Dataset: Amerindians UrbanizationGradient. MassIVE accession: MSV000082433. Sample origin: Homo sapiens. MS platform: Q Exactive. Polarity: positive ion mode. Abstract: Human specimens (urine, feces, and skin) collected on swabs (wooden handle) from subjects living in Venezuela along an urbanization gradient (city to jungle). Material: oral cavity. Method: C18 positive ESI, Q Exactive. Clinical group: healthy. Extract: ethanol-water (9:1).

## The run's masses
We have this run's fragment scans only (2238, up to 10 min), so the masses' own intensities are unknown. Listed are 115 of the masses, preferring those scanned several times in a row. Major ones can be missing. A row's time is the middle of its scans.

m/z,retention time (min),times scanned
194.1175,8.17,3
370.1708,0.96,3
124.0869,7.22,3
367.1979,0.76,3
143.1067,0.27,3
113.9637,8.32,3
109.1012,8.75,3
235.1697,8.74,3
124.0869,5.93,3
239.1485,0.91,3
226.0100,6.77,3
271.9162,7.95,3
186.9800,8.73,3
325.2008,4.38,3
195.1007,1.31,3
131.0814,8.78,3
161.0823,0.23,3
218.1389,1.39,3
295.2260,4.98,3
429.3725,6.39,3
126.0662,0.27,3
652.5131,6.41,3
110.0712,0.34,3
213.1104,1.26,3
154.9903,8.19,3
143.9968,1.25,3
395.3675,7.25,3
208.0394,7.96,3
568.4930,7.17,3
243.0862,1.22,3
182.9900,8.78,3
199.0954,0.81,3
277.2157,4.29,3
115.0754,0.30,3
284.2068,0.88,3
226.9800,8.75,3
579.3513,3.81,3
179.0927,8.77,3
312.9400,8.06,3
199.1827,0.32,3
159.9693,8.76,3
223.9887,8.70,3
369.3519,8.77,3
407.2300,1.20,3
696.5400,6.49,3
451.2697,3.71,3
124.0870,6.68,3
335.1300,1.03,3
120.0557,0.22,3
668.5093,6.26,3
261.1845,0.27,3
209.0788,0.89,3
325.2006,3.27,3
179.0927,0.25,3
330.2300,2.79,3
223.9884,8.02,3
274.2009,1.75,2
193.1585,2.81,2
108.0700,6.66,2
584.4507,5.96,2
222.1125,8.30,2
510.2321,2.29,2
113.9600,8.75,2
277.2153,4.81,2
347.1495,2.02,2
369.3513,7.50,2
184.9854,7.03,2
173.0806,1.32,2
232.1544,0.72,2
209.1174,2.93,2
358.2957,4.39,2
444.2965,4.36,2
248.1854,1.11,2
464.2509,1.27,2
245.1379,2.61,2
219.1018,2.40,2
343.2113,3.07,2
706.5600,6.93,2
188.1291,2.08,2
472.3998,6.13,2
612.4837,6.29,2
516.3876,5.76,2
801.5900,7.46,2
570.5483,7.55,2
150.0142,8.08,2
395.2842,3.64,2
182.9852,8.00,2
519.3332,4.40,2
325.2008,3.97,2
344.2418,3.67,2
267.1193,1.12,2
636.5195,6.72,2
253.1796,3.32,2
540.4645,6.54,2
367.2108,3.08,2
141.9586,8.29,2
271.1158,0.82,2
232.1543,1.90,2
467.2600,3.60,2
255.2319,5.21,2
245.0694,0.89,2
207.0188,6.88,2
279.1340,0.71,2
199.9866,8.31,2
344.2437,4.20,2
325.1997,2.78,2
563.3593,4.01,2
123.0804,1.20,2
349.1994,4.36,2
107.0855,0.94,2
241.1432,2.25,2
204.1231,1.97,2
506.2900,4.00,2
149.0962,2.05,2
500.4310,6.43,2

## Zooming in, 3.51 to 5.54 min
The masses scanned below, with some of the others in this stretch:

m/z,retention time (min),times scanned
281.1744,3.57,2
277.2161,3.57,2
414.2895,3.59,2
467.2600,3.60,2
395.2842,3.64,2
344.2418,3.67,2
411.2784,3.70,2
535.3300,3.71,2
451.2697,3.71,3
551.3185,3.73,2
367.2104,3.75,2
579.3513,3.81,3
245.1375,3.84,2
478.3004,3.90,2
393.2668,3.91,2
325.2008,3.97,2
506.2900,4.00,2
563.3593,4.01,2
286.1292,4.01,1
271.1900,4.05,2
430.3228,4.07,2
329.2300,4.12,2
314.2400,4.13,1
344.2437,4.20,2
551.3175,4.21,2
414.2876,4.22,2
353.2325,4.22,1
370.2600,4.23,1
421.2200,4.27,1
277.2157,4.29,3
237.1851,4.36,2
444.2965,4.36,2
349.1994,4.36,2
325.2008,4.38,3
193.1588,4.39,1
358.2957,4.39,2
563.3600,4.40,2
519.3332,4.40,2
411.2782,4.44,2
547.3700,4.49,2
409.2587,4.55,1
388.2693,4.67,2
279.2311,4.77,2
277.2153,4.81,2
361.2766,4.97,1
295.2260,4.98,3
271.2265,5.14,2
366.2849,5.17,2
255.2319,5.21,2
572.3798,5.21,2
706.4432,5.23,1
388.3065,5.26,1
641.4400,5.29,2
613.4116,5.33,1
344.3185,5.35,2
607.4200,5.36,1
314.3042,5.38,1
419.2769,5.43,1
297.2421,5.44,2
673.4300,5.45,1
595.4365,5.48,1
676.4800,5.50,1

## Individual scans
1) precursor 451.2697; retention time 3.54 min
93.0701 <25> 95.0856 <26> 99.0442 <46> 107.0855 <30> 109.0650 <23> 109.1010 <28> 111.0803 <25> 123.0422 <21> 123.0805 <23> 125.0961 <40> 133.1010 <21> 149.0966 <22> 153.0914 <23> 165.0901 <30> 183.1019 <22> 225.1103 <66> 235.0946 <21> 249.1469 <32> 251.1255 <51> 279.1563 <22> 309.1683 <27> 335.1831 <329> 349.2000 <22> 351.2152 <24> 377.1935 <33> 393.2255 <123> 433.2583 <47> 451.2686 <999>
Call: Best ion formula, uncertain: C25H39O7+. This scan alone may not settle the call.

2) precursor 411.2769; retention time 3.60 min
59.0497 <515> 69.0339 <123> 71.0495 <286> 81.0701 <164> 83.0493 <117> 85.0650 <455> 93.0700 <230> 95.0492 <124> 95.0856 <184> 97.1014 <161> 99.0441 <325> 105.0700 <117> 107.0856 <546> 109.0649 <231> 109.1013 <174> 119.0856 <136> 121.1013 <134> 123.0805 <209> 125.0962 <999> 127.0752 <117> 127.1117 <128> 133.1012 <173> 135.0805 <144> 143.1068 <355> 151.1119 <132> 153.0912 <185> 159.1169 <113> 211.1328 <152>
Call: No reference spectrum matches. Formula: undetermined. Small ions: 107.0856 C8H11+, 99.0441 C5H7O2+, 85.0650 C5H9O+, 71.0495 C4H7O+, 59.0497 C3H7O+.

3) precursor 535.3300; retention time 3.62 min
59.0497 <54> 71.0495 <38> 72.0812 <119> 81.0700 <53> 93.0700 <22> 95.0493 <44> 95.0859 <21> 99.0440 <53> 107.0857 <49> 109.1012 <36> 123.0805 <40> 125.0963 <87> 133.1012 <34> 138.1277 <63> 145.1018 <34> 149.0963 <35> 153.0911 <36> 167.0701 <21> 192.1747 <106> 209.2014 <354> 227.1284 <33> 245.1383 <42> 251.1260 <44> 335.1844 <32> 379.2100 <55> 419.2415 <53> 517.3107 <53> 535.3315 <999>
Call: Best ion formula, uncertain: C26H48NO10+. What was isolated is the M+1 isotope of that ion. Confidence 0.86.

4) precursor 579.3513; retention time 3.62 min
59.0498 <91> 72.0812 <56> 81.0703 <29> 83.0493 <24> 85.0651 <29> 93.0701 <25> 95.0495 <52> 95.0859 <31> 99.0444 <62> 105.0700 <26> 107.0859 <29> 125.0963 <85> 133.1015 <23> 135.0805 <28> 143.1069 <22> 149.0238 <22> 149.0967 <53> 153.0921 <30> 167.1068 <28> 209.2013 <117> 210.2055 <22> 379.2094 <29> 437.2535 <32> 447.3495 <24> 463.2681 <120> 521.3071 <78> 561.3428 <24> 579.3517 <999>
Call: Best ion formula, uncertain: C33H47N4O5+. This scan alone may not settle the call. Confidence 0.71.

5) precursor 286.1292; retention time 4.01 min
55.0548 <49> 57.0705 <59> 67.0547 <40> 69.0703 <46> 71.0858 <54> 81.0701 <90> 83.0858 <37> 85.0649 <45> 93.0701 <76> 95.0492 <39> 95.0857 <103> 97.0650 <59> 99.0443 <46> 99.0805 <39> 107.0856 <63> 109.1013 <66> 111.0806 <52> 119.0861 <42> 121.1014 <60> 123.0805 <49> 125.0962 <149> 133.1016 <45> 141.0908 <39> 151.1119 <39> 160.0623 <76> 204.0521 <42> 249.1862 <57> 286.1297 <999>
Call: Best ion formula, uncertain: C13H20NO6+. Confidence 0.80.

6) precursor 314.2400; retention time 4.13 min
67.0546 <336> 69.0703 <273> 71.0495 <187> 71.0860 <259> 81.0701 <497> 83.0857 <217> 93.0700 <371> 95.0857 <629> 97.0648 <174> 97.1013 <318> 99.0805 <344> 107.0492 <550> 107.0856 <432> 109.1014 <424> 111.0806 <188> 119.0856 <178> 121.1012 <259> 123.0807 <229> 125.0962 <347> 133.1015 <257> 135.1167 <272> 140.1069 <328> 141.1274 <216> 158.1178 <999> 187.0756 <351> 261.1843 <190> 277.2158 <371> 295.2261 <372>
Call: Best ion formula, uncertain: C18H33O4+. What was isolated is the M+1 isotope of that ion. Confidence 0.60.

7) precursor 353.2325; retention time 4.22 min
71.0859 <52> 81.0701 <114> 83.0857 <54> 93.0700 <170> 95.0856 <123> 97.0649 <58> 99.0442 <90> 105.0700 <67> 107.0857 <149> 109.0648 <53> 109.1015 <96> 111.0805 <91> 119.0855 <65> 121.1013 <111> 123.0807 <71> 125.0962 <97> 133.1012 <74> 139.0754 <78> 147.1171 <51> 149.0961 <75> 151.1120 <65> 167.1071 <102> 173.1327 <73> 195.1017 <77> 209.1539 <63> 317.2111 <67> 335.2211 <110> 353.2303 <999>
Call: Level 3: related to the [M+H]+ ion of Sterebin A, CC(=O)C=CC1C(C)(O)C(O)C(O)C2C(C)(C)CCCC21C, with +C2H2O (+42.0106 Da). 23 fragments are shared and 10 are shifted. Ion C20H33O5+, neutral C20H32O5. The link is tentative.

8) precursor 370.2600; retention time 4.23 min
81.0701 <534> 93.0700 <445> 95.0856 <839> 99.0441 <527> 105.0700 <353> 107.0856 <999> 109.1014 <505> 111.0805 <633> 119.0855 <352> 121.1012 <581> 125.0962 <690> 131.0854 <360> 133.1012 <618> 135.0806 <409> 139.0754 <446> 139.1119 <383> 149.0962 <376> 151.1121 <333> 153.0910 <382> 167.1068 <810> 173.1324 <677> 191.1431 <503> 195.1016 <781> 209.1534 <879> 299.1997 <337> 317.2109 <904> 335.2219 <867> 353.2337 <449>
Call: Appears at about the same time as scan 7, and together they fit one molecule, C20H32O5, as [M+H]+ there and [M+NH4]+ here. So this ion is probably C20H36NO5+.

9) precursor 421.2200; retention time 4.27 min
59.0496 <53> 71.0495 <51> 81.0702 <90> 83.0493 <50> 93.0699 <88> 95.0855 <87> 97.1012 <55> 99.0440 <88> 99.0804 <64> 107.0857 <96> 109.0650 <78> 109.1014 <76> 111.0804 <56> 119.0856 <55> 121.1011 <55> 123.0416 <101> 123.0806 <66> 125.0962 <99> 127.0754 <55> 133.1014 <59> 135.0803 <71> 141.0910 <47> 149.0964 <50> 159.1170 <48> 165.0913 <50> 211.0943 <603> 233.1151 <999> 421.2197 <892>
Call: C21H34NaO7+; most likely C21H34O7 as [M+Na]+. No structure assigned. Confidence 0.93.

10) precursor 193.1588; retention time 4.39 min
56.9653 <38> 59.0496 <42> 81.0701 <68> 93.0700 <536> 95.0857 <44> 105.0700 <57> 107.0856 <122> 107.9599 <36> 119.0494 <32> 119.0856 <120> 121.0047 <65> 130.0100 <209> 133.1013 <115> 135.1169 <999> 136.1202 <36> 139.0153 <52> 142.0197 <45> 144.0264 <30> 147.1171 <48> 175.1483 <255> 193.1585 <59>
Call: Composition C13H21O+; not identified further. Confidence 1.00.

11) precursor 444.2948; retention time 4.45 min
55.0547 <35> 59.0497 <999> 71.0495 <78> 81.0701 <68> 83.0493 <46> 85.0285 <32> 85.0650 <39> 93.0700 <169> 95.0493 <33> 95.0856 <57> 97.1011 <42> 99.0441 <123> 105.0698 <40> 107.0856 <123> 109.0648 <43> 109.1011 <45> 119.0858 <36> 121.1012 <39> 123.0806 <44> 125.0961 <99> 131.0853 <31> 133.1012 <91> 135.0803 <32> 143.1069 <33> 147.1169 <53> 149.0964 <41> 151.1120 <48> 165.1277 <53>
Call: C23H42NO7+; most likely C23H38O7 as [M+NH4]+. No structure assigned. Confidence 0.96.

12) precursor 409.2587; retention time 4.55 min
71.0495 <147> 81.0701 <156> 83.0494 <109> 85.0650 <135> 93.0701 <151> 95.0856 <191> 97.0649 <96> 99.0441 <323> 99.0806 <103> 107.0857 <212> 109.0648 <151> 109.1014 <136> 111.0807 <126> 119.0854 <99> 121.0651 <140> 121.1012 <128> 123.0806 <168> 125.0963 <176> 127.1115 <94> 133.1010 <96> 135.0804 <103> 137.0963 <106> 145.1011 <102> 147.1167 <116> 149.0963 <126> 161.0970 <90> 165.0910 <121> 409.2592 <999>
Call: Level 4: C23H36O6 | [M+H]+.

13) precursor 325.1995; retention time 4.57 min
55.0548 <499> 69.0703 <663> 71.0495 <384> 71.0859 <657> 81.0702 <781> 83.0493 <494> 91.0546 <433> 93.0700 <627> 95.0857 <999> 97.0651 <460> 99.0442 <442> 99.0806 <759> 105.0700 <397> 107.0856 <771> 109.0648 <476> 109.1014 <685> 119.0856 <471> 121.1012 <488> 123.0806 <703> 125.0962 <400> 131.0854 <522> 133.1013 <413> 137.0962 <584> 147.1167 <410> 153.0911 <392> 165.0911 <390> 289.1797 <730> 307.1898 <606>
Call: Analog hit: FA 18:3;O2 | [M+H-H2O]+ | delta +31.9898 | +O2. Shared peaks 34, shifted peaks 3. That gives C18H29O5+. The link is tentative.

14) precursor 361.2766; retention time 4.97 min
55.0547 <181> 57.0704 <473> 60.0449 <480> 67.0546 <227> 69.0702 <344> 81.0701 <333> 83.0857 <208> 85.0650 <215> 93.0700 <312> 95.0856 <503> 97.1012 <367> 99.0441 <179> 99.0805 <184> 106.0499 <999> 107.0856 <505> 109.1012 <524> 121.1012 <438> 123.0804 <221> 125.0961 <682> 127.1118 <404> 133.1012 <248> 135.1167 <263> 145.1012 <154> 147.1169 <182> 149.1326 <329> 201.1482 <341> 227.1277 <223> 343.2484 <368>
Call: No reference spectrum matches. Formula: undetermined. Small ions: 109.1012 C8H13+, 107.0856 C8H11+, 106.0499 C3H8NO3+, 95.0856 C7H11+, 60.0449 C2H6NO+.

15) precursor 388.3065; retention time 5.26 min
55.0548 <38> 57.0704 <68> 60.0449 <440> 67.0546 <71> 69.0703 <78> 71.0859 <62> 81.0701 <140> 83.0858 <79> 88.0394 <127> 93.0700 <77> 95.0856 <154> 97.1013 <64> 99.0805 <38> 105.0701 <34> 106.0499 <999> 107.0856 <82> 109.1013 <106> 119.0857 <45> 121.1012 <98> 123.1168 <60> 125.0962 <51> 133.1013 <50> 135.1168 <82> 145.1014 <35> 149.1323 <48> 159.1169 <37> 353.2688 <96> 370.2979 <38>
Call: Best ion formula, uncertain: C21H42NO5+. Confidence 0.65.

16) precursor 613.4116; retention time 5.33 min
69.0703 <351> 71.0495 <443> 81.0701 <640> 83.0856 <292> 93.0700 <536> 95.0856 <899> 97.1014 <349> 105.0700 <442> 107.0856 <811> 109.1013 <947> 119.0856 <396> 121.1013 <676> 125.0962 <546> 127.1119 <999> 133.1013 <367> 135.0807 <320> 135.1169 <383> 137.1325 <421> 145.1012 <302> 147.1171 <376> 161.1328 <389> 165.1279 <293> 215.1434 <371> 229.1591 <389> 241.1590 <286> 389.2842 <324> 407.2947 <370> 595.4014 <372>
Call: Composition C37H57O7+; not identified further. Confidence 0.99.

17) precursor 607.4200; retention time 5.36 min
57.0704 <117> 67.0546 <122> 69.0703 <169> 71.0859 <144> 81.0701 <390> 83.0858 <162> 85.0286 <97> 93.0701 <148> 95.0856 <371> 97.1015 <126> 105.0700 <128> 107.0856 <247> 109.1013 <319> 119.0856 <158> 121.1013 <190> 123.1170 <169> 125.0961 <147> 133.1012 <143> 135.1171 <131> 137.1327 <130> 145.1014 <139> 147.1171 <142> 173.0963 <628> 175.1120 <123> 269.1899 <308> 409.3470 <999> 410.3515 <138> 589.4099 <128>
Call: C35H59O8+; most likely C35H58O8 as [M+H]+. No structure assigned. Confidence 0.75.

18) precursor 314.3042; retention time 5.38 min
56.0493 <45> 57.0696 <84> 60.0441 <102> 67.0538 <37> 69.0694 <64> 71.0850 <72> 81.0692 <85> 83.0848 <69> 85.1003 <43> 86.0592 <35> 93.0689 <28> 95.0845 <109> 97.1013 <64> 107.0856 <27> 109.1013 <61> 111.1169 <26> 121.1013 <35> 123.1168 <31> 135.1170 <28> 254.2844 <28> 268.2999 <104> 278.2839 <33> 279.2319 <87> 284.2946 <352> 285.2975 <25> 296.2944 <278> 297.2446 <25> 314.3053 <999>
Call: Composition C19H40NO2+; not identified further. Confidence 1.00.
Ranked candidates for C19H39NO2 [M+H]+: 2-amino-1-hydroxynonadecan-3-one, CCCCCCCCCCCCCCCCC(=O)C(N)CO 10% | other 90%

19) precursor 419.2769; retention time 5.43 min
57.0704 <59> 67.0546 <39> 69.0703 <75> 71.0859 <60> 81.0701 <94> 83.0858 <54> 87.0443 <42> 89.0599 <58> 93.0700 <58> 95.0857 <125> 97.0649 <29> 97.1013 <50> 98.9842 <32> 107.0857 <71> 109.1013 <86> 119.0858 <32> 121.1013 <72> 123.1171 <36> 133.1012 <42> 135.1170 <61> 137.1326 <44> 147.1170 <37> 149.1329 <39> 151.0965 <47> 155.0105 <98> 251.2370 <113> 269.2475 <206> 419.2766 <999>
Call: C23H40NaO5+; most likely C23H40O5 as [M+Na]+. No structure assigned. This ion alone may not settle the call. Confidence 0.92.

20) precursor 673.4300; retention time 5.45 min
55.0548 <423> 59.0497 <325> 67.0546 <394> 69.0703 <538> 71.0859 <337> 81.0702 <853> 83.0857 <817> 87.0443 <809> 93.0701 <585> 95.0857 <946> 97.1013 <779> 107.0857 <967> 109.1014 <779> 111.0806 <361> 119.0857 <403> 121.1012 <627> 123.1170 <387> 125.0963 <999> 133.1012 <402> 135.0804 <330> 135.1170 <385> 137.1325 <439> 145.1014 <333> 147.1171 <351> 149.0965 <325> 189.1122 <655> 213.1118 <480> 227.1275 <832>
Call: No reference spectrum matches. Formula candidates: C39H61O9+ 0.63; C32H66O12P+ 0.08. Top candidate: [M+H]+ of C39H60O9. Small ions: 107.0857 C8H11+, 95.0857 C7H11+, 87.0443 C4H7O2+, 83.0857 C6H11+, 81.0702 C6H9+.

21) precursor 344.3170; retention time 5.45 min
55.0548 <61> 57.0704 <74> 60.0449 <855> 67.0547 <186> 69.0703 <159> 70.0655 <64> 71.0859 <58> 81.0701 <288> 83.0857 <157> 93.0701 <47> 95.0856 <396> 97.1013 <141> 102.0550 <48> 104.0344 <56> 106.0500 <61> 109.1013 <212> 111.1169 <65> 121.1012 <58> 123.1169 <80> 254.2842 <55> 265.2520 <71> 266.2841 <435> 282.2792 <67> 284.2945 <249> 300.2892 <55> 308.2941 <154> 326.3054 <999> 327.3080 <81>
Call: Lipid Cer 20:0;O2 (C20H41NO3, [M+H]+); chains and positions are not fixed. Confidence 0.90.

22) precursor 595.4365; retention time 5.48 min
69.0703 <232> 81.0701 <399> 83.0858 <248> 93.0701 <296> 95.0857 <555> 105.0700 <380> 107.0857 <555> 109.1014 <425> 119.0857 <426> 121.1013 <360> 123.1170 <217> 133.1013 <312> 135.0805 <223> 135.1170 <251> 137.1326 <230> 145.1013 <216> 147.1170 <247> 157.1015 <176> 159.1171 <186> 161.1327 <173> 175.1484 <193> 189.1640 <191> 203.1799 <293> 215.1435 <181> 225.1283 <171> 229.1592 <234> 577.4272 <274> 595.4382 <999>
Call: Formula only (level 4): ion C38H59O5+; adduct uncertain.

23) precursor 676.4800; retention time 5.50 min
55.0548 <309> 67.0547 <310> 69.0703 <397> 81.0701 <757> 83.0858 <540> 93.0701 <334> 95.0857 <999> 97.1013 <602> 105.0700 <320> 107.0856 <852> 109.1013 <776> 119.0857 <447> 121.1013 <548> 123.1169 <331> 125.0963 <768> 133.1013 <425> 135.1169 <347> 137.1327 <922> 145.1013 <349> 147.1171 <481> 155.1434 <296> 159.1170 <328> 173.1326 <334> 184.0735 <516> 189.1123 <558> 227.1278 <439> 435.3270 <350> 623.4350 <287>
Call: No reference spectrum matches. Formula candidates: C39H66NO8+ 0.46. Small ions: 137.1327 C10H17+, 109.1013 C8H13+, 107.0856 C8H11+, 95.0857 C7H11+, 81.0701 C6H9+.

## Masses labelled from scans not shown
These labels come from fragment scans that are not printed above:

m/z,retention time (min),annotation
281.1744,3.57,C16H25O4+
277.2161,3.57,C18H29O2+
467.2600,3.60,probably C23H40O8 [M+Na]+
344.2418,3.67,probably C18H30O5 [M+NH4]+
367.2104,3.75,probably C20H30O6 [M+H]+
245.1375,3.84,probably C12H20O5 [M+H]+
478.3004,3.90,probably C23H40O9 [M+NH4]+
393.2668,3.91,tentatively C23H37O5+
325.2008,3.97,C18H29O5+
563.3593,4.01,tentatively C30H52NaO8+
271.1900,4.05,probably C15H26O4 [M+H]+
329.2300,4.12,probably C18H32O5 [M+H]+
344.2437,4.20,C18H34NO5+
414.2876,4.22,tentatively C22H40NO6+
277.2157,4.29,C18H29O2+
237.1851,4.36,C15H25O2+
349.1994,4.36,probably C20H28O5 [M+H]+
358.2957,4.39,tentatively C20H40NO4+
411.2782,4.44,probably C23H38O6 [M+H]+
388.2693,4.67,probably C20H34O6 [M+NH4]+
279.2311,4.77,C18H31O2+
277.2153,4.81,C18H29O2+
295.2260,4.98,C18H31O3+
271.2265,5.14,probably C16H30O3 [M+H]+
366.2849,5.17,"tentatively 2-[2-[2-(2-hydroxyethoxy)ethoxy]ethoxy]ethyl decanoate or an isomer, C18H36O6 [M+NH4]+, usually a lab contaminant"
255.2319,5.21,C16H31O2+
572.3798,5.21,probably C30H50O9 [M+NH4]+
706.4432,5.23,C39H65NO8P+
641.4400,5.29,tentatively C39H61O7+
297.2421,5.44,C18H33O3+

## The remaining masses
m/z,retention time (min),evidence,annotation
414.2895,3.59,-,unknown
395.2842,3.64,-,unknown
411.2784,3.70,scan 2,unknown
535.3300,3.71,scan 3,perhaps an isotope peak of C26H48NO10+
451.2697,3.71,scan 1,tentatively C25H39O7+
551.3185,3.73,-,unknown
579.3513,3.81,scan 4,tentatively C33H47N4O5+
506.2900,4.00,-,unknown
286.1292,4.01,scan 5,tentatively C13H20NO6+
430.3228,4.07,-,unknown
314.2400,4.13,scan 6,perhaps an isotope peak of C18H33O4+
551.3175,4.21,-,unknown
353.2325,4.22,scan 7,probably C20H32O5 [M+H]+
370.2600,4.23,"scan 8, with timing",probably [M+NH4]+ of the molecule that gives 353.2325 (C20H32O5)
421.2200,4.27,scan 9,probably C21H34O7 [M+Na]+
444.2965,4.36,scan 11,probably C23H38O7 [M+NH4]+
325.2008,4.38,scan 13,C18H29O5+
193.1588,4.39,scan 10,C13H21O+
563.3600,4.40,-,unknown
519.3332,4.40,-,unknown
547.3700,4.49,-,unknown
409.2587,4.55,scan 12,probably C23H36O6 [M+H]+
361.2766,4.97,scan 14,unknown
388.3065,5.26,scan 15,tentatively C21H42NO5+
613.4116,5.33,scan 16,C37H57O7+
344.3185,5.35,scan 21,"Cer 20:0;O2, C20H41NO3 [M+H]+"
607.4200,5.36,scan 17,probably C35H58O8 [M+H]+
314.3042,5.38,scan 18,C19H40NO2+
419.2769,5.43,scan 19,probably C23H40O5 [M+Na]+
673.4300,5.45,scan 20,unknown
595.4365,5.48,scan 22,C38H59O5+
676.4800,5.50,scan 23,unknown

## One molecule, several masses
- At 4.22 min, 2 masses probably come from one molecule, C20H32O5: 353.2325 [M+H]+ and 370.2600 [M+NH4]+.